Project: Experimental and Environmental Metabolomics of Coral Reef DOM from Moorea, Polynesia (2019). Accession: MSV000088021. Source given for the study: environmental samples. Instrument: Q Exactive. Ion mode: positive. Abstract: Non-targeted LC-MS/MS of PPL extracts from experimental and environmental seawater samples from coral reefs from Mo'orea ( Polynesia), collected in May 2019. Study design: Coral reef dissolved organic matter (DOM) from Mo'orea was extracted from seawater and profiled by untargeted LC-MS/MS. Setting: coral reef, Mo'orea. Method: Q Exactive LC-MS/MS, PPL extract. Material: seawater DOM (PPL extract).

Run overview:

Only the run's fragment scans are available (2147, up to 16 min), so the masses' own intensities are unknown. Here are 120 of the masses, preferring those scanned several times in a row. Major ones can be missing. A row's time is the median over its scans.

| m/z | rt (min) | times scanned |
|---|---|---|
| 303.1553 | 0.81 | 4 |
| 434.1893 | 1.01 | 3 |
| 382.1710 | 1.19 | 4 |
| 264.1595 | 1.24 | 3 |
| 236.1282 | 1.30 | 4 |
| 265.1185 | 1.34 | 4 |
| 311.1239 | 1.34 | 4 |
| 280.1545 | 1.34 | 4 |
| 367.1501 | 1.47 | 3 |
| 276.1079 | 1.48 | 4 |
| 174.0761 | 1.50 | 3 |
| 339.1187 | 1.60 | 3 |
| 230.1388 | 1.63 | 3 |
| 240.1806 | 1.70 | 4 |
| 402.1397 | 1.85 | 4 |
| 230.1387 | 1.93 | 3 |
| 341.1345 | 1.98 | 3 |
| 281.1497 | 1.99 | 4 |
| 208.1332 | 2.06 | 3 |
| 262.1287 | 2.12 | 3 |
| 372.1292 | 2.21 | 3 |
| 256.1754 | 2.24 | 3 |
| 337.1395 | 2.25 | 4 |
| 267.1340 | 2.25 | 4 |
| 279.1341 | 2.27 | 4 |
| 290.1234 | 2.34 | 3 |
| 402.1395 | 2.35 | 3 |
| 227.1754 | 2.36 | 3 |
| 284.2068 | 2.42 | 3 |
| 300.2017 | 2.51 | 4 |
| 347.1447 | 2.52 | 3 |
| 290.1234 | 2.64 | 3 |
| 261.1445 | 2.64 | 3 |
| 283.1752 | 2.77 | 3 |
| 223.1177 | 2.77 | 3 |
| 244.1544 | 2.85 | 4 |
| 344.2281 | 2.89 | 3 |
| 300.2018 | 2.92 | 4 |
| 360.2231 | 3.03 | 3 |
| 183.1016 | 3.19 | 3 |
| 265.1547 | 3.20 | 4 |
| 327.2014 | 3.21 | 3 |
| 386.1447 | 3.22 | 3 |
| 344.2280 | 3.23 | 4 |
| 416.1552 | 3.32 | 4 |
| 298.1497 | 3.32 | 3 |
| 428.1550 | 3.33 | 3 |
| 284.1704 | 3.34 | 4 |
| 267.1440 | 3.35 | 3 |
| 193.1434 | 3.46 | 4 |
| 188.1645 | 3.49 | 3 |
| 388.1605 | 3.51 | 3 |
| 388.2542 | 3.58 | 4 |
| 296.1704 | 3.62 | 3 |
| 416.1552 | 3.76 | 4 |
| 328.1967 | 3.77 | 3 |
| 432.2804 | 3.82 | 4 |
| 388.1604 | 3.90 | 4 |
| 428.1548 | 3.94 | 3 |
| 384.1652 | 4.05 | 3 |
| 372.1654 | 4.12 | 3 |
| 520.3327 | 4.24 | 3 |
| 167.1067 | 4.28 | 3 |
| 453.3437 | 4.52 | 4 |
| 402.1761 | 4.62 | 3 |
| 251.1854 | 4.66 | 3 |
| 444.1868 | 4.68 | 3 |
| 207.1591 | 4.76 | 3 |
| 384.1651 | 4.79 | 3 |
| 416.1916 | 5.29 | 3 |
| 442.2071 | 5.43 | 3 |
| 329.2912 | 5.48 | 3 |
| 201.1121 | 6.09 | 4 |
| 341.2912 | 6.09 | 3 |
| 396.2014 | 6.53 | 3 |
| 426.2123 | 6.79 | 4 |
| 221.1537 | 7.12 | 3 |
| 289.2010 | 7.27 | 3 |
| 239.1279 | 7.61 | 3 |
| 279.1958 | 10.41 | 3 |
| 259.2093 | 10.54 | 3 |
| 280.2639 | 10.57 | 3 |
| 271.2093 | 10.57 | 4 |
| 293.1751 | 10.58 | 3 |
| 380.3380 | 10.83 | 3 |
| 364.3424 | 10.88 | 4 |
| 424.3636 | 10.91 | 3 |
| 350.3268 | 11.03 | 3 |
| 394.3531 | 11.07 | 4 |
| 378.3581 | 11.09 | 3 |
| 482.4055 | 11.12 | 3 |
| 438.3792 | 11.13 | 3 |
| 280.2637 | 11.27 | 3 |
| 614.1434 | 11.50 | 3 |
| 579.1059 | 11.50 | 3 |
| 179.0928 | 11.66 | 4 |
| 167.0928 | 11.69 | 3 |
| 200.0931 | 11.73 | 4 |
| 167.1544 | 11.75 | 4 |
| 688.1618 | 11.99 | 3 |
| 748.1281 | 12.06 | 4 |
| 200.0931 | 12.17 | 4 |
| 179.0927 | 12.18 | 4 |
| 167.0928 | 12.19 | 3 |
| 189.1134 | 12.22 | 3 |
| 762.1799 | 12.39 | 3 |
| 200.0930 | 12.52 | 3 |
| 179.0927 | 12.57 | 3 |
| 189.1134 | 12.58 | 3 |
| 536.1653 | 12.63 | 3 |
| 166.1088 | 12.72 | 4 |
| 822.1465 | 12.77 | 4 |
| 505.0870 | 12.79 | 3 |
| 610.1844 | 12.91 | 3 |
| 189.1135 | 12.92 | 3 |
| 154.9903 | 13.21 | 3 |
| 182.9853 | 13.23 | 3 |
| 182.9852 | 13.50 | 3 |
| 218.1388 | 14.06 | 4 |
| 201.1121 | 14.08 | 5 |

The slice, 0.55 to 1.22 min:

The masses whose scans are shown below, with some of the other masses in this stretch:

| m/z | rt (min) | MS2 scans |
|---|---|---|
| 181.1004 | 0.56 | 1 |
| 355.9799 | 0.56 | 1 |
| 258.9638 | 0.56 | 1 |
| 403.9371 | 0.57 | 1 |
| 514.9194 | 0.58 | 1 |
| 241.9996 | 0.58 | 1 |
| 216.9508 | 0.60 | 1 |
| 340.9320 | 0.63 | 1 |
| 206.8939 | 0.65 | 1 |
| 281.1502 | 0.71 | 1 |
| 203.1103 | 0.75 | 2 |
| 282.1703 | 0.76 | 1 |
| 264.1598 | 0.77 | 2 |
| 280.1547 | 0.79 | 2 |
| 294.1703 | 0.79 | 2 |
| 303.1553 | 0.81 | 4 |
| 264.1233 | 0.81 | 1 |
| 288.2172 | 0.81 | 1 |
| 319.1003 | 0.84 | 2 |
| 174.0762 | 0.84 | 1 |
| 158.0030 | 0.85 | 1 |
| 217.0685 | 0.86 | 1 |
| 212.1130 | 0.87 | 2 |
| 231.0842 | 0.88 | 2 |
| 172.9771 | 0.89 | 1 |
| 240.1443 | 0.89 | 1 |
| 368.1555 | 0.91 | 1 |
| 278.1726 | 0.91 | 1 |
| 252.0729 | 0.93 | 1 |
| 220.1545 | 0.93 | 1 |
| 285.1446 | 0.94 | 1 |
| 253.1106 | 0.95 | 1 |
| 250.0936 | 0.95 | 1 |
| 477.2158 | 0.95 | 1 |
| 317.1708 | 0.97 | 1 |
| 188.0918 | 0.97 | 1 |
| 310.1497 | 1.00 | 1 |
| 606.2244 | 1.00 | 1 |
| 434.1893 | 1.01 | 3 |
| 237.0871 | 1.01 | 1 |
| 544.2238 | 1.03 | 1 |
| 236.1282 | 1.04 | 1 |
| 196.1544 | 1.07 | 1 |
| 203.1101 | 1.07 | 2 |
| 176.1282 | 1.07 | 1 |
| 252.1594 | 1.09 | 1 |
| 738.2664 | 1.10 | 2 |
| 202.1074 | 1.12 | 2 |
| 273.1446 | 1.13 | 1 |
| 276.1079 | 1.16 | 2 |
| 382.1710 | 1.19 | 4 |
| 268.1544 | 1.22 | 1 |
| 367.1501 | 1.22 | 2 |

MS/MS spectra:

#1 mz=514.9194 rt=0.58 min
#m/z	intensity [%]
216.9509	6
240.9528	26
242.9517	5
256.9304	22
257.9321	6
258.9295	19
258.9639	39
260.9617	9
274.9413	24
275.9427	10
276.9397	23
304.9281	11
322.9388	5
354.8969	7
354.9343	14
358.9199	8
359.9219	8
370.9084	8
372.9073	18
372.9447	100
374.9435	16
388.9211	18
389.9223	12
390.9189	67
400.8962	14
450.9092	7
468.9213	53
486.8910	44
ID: Reads as inorganic or metal-containing ion.

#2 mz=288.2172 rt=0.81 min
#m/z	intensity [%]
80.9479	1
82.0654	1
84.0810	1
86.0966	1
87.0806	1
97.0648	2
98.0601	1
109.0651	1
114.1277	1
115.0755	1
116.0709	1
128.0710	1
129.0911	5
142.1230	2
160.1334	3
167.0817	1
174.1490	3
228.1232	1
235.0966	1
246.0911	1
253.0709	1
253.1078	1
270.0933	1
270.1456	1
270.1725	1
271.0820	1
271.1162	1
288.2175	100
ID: Best ion formula, uncertain: C15H30NO4+.
Peak assignments: 82.0654 = C5H8N+ | 84.0810 = C5H10N+ | 86.0966 = C5H12N+ | 87.0806 = C5H11O+ | 97.0648 = C6H9O+ loss of C9H21NO3 | 98.0601 = C5H8NO+ loss of C10H22O3 | 109.0651 = C7H9O+ | 114.1277 = C7H16N+ loss of C8H14O4 | 115.0755 = C6H11O2+ loss of C9H19NO2 | 116.0709 = C5H10NO2+ loss of C10H20O2 | 128.0710 = C6H10NO2+ loss of C9H20O2 | 129.0911 = C7H13O2+ loss of C8H17NO2 | 142.1230 = C8H16NO+ loss of C7H14O3 | 160.1334 = C8H18NO2+ loss of C7H12O2 | 174.1490 = C9H20NO2+ loss of C6H10O2 | 288.2175 = precursor

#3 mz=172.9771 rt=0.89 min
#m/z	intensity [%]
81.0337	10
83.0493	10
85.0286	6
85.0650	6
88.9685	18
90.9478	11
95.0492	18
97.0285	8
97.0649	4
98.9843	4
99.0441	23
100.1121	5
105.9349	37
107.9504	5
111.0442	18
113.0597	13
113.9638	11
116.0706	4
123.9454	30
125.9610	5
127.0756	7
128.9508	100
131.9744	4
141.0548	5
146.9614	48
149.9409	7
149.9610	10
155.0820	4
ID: Likely iron adduct ion: FeC4H7NO3+.

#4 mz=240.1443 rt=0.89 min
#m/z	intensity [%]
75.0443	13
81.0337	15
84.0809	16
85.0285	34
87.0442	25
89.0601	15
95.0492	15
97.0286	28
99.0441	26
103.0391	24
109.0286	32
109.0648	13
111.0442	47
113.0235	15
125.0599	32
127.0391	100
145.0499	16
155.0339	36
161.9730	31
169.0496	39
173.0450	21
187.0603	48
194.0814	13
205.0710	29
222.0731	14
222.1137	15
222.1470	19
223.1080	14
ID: Best ion formula, uncertain: C9H22NO6+. The call may need more than this one scan.
Peak assignments: 75.0443 = C3H7O2+ loss of C6H15NO4 | 81.0337 = C5H5O+ | 85.0285 = C4H5O2+ | 87.0442 = C4H7O2+ | 89.0601 = C4H9O2+ loss of C5H13NO4 | 95.0492 = C6H7O+ | 97.0286 = C5H5O2+ | 99.0441 = C5H7O2+ | 103.0391 = C4H7O3+ | 109.0286 = C6H5O2+ | 109.0648 = C7H9O+ | 111.0442 = C6H7O2+ | 113.0235 = C5H5O3+ | 125.0599 = C7H9O2+ | 127.0391 = C6H7O3+ | 145.0499 = C6H9O4+

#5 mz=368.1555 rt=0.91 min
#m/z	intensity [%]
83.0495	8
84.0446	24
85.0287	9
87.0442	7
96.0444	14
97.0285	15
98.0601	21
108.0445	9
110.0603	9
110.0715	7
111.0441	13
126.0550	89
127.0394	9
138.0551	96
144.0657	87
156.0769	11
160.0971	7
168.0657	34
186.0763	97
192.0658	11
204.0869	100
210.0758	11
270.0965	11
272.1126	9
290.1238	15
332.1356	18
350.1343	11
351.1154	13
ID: [M+H]+ of C14H25NO10; a weak lead is CC(=O)NC1C(OC2OC(C)C(O)C(O)C2O)OC(CO)C(O)C1O or something close to it.
Peak assignments: 83.0495 = C5H7O+ | 84.0446 = C4H6NO+ | 85.0287 = C4H5O2+ | 87.0442 = C4H7O2+ | 96.0444 = C5H6NO+ | 97.0285 = C5H5O2+ | 98.0601 = C5H8NO+ | 108.0445 = C6H6NO+ | 110.0603 = C6H8NO+ | 111.0441 = C6H7O2+ | 126.0550 = C6H8NO2+ | 127.0394 = C6H7O3+ | 138.0551 = C7H8NO2+ | 144.0657 = C6H10NO3+ | 160.0971 = C7H14NO3+ | 168.0657 = C8H10NO3+ | 186.0763 = C8H12NO4+ loss of C6H14O6 | 192.0658 = C10H10NO3+ | 204.0869 = C8H14NO5+ loss of C6H12O5 | 270.0965 = C12H16NO6+ | 272.1126 = C12H18NO6+ | 290.1238 = C12H20NO7+ loss of C2H6O3

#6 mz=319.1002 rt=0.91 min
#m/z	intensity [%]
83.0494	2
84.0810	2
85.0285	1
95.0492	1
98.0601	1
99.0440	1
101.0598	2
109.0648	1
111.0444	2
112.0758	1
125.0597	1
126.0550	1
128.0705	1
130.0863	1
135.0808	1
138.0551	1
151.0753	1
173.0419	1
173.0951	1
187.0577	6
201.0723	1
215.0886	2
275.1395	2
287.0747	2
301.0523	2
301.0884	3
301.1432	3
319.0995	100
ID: Precursor loses CH4O to 287.0747, C5H8O4 to 187.0577, C6H10O4 to 173.0419. Small ions: 138.0551 C7H8NO2+, 135.0808 C9H11O+, 130.0863 C6H12NO2+, 128.0705 C6H10NO2+, 126.0550 C6H8NO2+, 125.0597 C7H9O2+, 112.0758 C6H10NO+, 111.0444 C6H7O2+, 109.0648 C7H9O+, 101.0598 C5H9O2+, 99.0440 C5H7O2+, 98.0601 C5H8NO+, 95.0492 C6H7O+, 85.0285 C4H5O2+, 84.0810 C5H10N+, 83.0494 C5H7O+. Commonly read as 84.0810 (lysine or pipecolate immonium), though other structures fit.

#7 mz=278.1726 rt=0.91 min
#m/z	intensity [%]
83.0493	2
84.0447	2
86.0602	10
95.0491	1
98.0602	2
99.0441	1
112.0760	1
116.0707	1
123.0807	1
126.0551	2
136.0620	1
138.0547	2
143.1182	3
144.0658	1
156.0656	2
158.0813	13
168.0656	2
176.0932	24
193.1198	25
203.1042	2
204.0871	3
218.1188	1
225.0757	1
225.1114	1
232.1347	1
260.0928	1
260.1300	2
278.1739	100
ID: Small ions: 158.0813 C7H12NO3+, 156.0656 C7H10NO3+, 143.1182 C7H15N2O+, 136.0620 C5H6N5+, 126.0551 C6H8NO2+, 123.0807 C8H11O+, 116.0707 C5H10NO2+, 98.0602 C5H8NO+, 95.0491 C6H7O+, 86.0602 C4H8NO+, 84.0447 C4H6NO+, 83.0493 C5H7O+.

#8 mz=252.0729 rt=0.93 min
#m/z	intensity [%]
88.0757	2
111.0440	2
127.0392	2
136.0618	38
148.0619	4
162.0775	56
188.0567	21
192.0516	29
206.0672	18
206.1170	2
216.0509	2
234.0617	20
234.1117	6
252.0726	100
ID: Likely 2-(9H-purin-6-ylamino)butanedioic acid, O=C(O)CC(Nc1ncnc2[nH]cnc12)C(=O)O (C9H9N5O4, [M+H]+).
Ranked candidates for C9H9N5O4 [M+H]+: 2-(9H-purin-6-ylamino)butanedioic acid, O=C(O)CC(Nc1ncnc2[nH]cnc12)C(=O)O: 0.70 | none of these: 0.30
Peak assignments: 136.0618 = C5H6N5+ protonated adenine | 148.0619 = C6H6N5+ loss of C3H4O4 | 162.0775 = C7H8N5+ loss of C2H2O4 | 188.0567 = C8H6N5O+ loss of CH2O2 + H2O | 192.0516 = C7H6N5O2+ (piece *C(Nc1ncnc2[nH]cnc12)C(=O)O) | 206.0672 = C8H8N5O2+ loss of CH2O2 | 234.0617 = C9H8N5O3+ loss of H2O | 252.0726 = precursor

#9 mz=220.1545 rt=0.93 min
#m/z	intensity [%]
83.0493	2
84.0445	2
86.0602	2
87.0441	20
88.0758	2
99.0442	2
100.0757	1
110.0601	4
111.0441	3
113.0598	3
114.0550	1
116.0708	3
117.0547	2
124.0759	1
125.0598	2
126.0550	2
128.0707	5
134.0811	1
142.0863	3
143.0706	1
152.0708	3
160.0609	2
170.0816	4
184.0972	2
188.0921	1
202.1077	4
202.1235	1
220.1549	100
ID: Ion C10H22NO4+, likely [M+H]+ of C10H21NO4; structure open. A better scan would help confirm this.
Ranked candidates for C10H21NO4 [M+H]+: 6-[bis(2-hydroxyethyl)amino]hexanoic acid, O=C(O)CCCCCN(CCO)CCO: 0.20 | none of these: 0.80
Peak assignments: 83.0493 = C5H7O+ | 84.0445 = C4H6NO+ | 86.0602 = C4H8NO+ loss of C6H14O3 | 87.0441 = C4H7O2+ loss of C6H15NO2 | 88.0758 = C4H10NO+ loss of C6H12O3 | 99.0442 = C5H7O2+ | 100.0757 = C5H10NO+ loss of C5H12O3 | 110.0601 = C6H8NO+ | 111.0441 = C6H7O2+ | 113.0598 = C6H9O2+ | 114.0550 = C5H8NO2+ | 116.0708 = C5H10NO2+ loss of C5H12O2 | 117.0547 = C5H9O3+ loss of C5H13NO | 124.0759 = C7H10NO+ | 125.0598 = C7H9O2+ | 134.0811 = C5H12NO3+ loss of C5H10O | 142.0863 = C7H12NO2+ | 143.0706 = C7H11O3+ | 220.1549 = precursor

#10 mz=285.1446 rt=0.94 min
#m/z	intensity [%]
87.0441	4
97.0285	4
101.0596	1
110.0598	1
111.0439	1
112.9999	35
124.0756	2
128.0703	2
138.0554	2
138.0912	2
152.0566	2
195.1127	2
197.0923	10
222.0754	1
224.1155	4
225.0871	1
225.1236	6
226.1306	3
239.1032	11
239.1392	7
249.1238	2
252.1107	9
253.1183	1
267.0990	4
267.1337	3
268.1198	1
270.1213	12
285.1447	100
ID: Best ion formula, uncertain: C13H21N2O5+.
Ranked candidates for C13H20N2O5 [M+H]+: Palythene, CC=CNC1=C(OC)C(=NCC(=O)O)CC(O)(CO)C1: 0.10 | none of these: 0.90
Peak assignments: 87.0441 = C4H7O2+ loss of C9H14N2O3 | 97.0285 = C5H5O2+ loss of C8H16N2O3 | 110.0598 = C6H8NO+ loss of C7H13NO4 | 124.0756 = C7H10NO+ loss of C6H11NO4 | 128.0703 = C6H10NO2+ loss of C7H11NO3 | 138.0554 = C7H8NO2+ loss of C6H13NO3 | 138.0912 = C8H12NO+ loss of C5H9NO4 | 195.1127 = C10H15N2O2+ loss of C3H6O3 | 197.0923 = C9H13N2O3+ loss of C4H8O2 | 224.1155 = C11H16N2O3+• | 225.1236 = C11H17N2O3+ loss of C2H4O2 | 239.1032 = C11H15N2O4+ loss of C2H6O | 239.1392 = C12H19N2O3+ loss of CH2O2 | 249.1238 = C13H17N2O3+ loss of 2 H2O | 252.1107 = C12H16N2O4+• | 267.1337 = C13H19N2O4+ loss of H2O | 270.1213 = C12H18N2O5+• | 285.1447 = precursor

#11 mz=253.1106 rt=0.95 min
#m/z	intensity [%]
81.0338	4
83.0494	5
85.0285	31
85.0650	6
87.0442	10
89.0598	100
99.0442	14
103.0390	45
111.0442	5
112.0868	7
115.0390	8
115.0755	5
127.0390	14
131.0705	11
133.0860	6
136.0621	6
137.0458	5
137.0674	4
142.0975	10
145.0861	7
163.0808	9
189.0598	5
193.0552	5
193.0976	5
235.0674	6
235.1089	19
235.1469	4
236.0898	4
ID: Small ions: 145.0861 C7H13O3+, 142.0975 C6H12N3O+, 137.0458 C5H5N4O+, 133.0860 C6H13O3+, 131.0705 C6H11O3+, 112.0868 C5H10N3+, 103.0390 C4H7O3+, 89.0598 C4H9O2+, 87.0442 C4H7O2+, 85.0650 C5H9O+. Commonly read as 89.0598 (polyethylene glycol unit), though other structures fit. Ranked ion formulas (unconfirmed): C10H21O5S+ 0.14.

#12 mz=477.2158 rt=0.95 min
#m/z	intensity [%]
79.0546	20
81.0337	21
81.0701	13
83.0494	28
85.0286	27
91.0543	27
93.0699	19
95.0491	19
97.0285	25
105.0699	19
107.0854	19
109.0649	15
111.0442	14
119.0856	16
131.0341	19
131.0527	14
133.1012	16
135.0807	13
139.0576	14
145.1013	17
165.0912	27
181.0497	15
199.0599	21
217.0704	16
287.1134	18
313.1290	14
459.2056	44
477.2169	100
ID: Precursor loses H2O to 459.2056. Ranked ion formulas (unconfirmed): C22H39O7P2+ 0.54; C22H37O9S+ 0.23. If right, neutral C22H38O7P2, [M+H]+. Under C22H39O7P2+: peaks explained: 459.2056 C22H37O6P2+, 181.0497 C9H9O4+, 165.0912 C10H13O2+, 145.1013 C11H13+, 135.0807 C9H11O+, 133.1012 C10H13+, 131.0341 C5H7O4+, 119.0856 C9H11+, 111.0442 C6H7O2+, 109.0649 C7H9O+, 107.0854 C8H11+, 105.0699 C8H9+, 97.0285 C5H5O2+, 95.0491 C6H7O+, 93.0699 C7H9+, 91.0543 C7H7+, 85.0286 C4H5O2+, 83.0494 C5H7O+, 81.0701 C6H9+, 81.0337 C5H5O+, 79.0546 C6H7+.

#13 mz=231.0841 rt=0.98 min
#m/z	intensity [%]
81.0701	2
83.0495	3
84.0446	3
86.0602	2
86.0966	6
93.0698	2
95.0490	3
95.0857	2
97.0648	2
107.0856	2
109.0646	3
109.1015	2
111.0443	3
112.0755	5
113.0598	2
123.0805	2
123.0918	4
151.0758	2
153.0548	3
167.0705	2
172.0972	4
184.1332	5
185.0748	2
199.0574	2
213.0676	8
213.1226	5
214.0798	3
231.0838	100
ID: Precursor loses CH4O to 199.0574. Small ions: 123.0918 C7H11N2+, 112.0755 C6H10NO+, 107.0856 C8H11+, 95.0490 C6H7O+, 93.0698 C7H9+, 86.0602 C4H8NO+, 84.0446 C4H6NO+, 81.0701 C6H9+. Commonly read as 84.0446 (glutamate or glutamine fragment), though other structures fit.

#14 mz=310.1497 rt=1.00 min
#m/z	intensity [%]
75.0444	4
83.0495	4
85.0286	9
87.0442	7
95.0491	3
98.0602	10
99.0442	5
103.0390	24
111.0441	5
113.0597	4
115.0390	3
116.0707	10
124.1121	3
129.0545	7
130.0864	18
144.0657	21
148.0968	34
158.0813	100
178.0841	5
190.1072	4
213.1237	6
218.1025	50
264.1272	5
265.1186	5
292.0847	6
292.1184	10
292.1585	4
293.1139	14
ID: Ion C12H24NO8+, likely [M+H]+ of C12H23NO8; structure open.
Ranked candidates for C12H23NO8 [M+H]+: COC1OC(CC2(CO)NCC(O)C2O)C(O)C(O)C1O: 0.07 | COC1OC(CN2CC(O)C(O)C2CO)C(O)C(O)C1O: 0.05 | none of these: 0.88
Peak assignments: 75.0444 = C3H7O2+ | 85.0286 = C4H5O2+ | 87.0442 = C4H7O2+ | 98.0602 = C5H8NO+ | 99.0442 = C5H7O2+ | 103.0390 = C4H7O3+ | 111.0441 = C6H7O2+ | 116.0707 = C5H10NO2+ loss of C7H14O6 | 129.0545 = C6H9O3+ loss of C6H15NO5 | 130.0864 = C6H12NO2+ loss of C6H12O6 | 144.0657 = C6H10NO3+ loss of C6H14O5 | 148.0968 = C6H14NO3+ loss of C6H10O5 | 158.0813 = C7H12NO3+ loss of C5H12O5 | 218.1025 = C9H16NO5+ loss of C3H8O3

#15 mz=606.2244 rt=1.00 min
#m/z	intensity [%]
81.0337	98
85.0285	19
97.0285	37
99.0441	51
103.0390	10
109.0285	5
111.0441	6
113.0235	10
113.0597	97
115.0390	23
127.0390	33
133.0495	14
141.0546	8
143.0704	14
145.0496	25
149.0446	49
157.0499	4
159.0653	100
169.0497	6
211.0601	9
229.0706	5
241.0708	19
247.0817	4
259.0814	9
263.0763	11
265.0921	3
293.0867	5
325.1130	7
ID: Ion C22H40NO18+, likely [M+NH4]+ of C22H36O18; structure open.
Peak assignments: 81.0337 = C5H5O+ | 85.0285 = C4H5O2+ | 97.0285 = C5H5O2+ | 99.0441 = C5H7O2+ | 103.0390 = C4H7O3+ | 109.0285 = C6H5O2+ | 111.0441 = C6H7O2+ | 113.0235 = C5H5O3+ | 113.0597 = C6H9O2+ | 115.0390 = C5H7O3+ | 127.0390 = C6H7O3+ | 133.0495 = C5H9O4+ | 141.0546 = C7H9O3+ | 143.0704 = C7H11O3+ | 145.0496 = C6H9O4+ | 149.0446 = C5H9O5+ | 157.0499 = C7H9O4+ | 159.0653 = C7H11O4+ | 169.0497 = C8H9O4+ | 211.0601 = C10H11O5+ | 229.0706 = C10H13O6+ | 241.0708 = C11H13O6+ | 247.0817 = C10H15O7+ | 259.0814 = C11H15O7+ | 263.0763 = C10H15O8+ | 293.0867 = C11H17O9+ | 325.1130 = C12H21O10+

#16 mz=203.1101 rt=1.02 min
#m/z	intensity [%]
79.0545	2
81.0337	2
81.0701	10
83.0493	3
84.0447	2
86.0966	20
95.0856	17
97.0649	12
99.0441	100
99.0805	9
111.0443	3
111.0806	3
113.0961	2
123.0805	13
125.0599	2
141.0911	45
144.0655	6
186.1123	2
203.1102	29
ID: Small ions: 141.0911 C8H13O2+, 99.0805 C6H11O+, 99.0441 C5H7O2+, 97.0649 C6H9O+, 95.0856 C7H11+, 81.0701 C6H9+.

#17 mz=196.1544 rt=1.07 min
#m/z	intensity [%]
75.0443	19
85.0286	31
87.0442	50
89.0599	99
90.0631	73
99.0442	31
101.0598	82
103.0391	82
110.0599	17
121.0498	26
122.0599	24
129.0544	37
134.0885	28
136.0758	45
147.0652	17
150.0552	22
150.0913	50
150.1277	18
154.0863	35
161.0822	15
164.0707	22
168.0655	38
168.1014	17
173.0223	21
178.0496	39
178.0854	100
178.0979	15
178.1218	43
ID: Best ion formula, uncertain: C8H22NO4+. A better scan would help confirm this.

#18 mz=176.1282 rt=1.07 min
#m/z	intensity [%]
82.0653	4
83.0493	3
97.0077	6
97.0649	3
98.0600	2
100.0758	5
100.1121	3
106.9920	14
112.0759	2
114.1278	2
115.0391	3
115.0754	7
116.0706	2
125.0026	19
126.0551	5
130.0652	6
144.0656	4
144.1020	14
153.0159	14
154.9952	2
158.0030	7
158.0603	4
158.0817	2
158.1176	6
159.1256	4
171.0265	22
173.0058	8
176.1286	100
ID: The ion is C8H18NO3+. A better scan would help confirm this.

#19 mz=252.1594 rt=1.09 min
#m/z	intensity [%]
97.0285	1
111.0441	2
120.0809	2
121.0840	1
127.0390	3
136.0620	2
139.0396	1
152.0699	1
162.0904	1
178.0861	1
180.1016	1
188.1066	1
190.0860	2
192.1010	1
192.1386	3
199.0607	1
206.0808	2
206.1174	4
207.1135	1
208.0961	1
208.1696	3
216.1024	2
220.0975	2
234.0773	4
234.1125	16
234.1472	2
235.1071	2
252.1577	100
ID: Precursor loses CO2 to 208.1696, C2H6O to 206.1174, C2H4O2 to 192.1386. Small ions: 139.0396 C7H7O3+, 127.0390 C6H7O3+, 120.0809 C8H10N+, 111.0441 C6H7O2+, 97.0285 C5H5O2+.

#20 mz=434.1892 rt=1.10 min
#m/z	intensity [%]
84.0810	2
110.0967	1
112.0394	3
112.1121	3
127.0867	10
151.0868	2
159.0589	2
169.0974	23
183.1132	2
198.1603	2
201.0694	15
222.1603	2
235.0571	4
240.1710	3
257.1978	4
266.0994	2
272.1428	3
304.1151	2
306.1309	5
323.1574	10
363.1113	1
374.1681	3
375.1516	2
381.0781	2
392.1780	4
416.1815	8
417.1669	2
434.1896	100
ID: Ion C17H32N5O4S2+, likely [M+H]+ of C17H31N5O4S2; structure open. Class: Carboxylic acids and derivatives.
Peak assignments: 84.0810 = C5H10N+ | 110.0967 = C7H12N+ | 112.0394 = C5H6NO2+ | 112.1121 = C7H14N+ | 127.0867 = C6H11N2O+ | 151.0868 = C8H11N2O+ | 159.0589 = C6H11N2OS+ | 169.0974 = C8H13N2O2+ | 183.1132 = C9H15N2O2+ | 198.1603 = C10H20N3O+ | 222.1603 = C12H20N3O+ | 240.1710 = C12H22N3O2+ loss of C5H10N2O2S2 | 257.1978 = C12H25N4O2+ loss of C5H7NO2S2 | 266.0994 = C9H20N3O2S2+ loss of C8H12N2O2 | 272.1428 = C12H22N3O2S+ loss of C5H10N2O2S | 304.1151 = C12H22N3O2S2+ loss of C5H10N2O2 | 306.1309 = C12H24N3O2S2+ loss of C5H8N2O2 | 323.1574 = C12H27N4O2S2+ loss of C5H5NO2 | 374.1681 = C15H28N5O2S2+ loss of C2H4O2 | 375.1516 = C15H27N4O3S2+ loss of C2H5NO | 392.1780 = C15H30N5O3S2+ loss of C2H2O | 434.1896 = precursor

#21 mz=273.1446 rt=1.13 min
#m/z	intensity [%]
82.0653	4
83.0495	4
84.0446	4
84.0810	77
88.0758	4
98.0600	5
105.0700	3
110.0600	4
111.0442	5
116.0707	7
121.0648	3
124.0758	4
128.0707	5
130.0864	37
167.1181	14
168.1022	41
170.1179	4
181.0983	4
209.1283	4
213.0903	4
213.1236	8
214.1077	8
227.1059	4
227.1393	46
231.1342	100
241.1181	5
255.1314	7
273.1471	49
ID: Ion C12H21N2O5+, likely [M+H]+ of C12H20N2O5; structure open.
Peak assignments: 82.0653 = C5H8N+ loss of C7H13NO5 | 84.0810 = C5H10N+ loss of C7H11NO5 | 88.0758 = C4H10NO+ loss of C8H11NO4 | 98.0600 = C5H8NO+ loss of C7H13NO4 | 111.0442 = C6H7O2+ loss of C6H14N2O3 | 116.0707 = C5H10NO2+ loss of C7H11NO3 | 128.0707 = C6H10NO2+ loss of C6H11NO3 | 130.0864 = C6H12NO2+ loss of C6H9NO3 | 167.1181 = C9H15N2O+ loss of C3H6O4 | 168.1022 = C9H14NO2+ loss of C3H7NO3 | 170.1179 = C9H16NO2+ loss of C3H5NO3 | 209.1283 = C11H17N2O2+ loss of CH2O2 + H2O | 213.1236 = C10H17N2O3+ loss of C2H4O2 | 214.1077 = C10H16NO4+ loss of C2H5NO | 227.1393 = C11H19N2O3+ loss of CH2O2 | 231.1342 = C10H19N2O4+ loss of C2H2O | 241.1181 = C11H17N2O4+ loss of CH4O | 273.1471 = precursor

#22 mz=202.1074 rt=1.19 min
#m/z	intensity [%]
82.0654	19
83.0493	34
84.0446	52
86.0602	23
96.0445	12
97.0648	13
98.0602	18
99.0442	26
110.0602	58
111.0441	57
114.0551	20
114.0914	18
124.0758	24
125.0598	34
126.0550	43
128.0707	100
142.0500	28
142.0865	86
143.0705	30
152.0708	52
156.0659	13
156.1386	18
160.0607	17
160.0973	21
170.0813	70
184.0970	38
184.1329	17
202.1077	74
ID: The ion is C9H16NO4+.
Peak assignments: 82.0654 = C5H8N+ loss of C4H8O4 | 83.0493 = C5H7O+ loss of C4H9NO3 | 84.0446 = C4H6NO+ loss of C5H10O3 | 86.0602 = C4H8NO+ loss of C5H8O3 | 96.0445 = C5H6NO+ loss of C4H10O3 | 97.0648 = C6H9O+ loss of C3H7NO3 | 98.0602 = C5H8NO+ loss of C4H8O3 | 99.0442 = C5H7O2+ loss of C4H9NO2 | 110.0602 = C6H8NO+ loss of C3H8O3 | 111.0441 = C6H7O2+ loss of C3H9NO2 | 114.0551 = C5H8NO2+ loss of C4H8O2 | 114.0914 = C6H12NO+ loss of C3H4O3 | 124.0758 = C7H10NO+ loss of C2H6O3 | 125.0598 = C7H9O2+ loss of C2H7NO2 | 126.0550 = C6H8NO2+ loss of C3H8O2 | 128.0707 = C6H10NO2+ loss of C3H6O2 | 142.0500 = C6H8NO3+ loss of C3H8O | 142.0865 = C7H12NO2+ loss of C2H4O2 | 143.0705 = C7H11O3+ loss of C2H5NO | 152.0708 = C8H10NO2+ | 156.0659 = C7H10NO3+ loss of C2H6O | 160.0607 = C6H10NO4+ loss of C3H6 | 160.0973 = C7H14NO3+ loss of C2H2O | 170.0813 = C8H12NO3+ loss of CH4O | 184.0970 = C9H14NO3+ loss of H2O | 202.1077 = precursor

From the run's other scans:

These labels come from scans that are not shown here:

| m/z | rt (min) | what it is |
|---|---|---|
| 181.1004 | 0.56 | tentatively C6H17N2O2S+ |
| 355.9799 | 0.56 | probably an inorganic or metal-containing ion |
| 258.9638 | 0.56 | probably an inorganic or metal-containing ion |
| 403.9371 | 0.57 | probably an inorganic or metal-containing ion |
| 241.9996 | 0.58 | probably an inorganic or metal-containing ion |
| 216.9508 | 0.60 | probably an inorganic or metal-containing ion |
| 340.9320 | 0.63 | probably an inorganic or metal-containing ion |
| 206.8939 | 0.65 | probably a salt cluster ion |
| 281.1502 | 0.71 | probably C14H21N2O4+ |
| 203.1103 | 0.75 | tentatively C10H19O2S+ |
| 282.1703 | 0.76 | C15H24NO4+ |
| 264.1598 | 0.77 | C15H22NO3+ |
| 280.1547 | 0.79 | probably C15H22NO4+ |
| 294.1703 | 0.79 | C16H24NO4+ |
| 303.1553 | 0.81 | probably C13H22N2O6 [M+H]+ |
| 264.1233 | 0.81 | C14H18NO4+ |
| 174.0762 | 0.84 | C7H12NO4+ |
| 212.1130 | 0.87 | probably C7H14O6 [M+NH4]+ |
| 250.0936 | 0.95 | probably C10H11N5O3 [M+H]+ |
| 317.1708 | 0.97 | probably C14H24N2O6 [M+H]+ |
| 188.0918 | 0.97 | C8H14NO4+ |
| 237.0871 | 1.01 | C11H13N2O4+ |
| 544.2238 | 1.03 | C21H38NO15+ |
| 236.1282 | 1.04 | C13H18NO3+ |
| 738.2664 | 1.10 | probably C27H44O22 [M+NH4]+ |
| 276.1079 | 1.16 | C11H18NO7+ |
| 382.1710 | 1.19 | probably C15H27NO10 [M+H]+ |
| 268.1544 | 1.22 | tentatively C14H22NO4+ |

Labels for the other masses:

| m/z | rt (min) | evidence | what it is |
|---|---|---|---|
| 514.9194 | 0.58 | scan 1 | probably an inorganic or metal-containing ion |
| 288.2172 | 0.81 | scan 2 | tentatively C15H30NO4+ |
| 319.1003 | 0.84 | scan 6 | unassigned |
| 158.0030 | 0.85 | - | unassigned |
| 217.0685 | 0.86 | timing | probably [M+Na]+ of the molecule that gives 212.1130 (C7H14O6) |
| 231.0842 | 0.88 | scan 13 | unassigned |
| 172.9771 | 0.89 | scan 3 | probably an iron adduct ion |
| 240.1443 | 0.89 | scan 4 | tentatively C9H22NO6+ |
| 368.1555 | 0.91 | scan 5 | tentatively CC(=O)NC1C(OC2OC(C)C(O)C(O)C2O)OC(CO)C(O)C1O or an isomer, C14H25NO10 [M+H]+ |
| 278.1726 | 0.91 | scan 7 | unassigned |
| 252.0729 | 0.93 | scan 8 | likely 2-(9H-purin-6-ylamino)butanedioic acid, C9H9N5O4 [M+H]+ |
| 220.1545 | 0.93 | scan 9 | probably C10H21NO4 [M+H]+ |
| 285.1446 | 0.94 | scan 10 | tentatively C13H21N2O5+ |
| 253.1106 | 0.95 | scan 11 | unassigned |
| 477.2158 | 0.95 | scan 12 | unassigned |
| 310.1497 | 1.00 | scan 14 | probably C12H23NO8 [M+H]+ |
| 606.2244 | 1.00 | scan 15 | probably C22H36O18 [M+NH4]+ |
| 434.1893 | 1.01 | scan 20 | probably C17H31N5O4S2 [M+H]+ |
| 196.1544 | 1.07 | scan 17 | tentatively C8H22NO4+ |
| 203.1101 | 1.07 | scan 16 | unassigned |
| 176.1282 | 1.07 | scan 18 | probably C8H18NO3+ |
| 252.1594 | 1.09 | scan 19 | unassigned |
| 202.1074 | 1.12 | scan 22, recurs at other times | C9H16NO4+ (perhaps background, or a peak's tail) |
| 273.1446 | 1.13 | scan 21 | probably C12H20N2O5 [M+H]+ |
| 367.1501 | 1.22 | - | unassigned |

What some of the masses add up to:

- At 0.87 min, 2 masses probably come from one molecule, C7H14O6: 212.1130 [M+NH4]+ and 217.0685 [M+Na]+.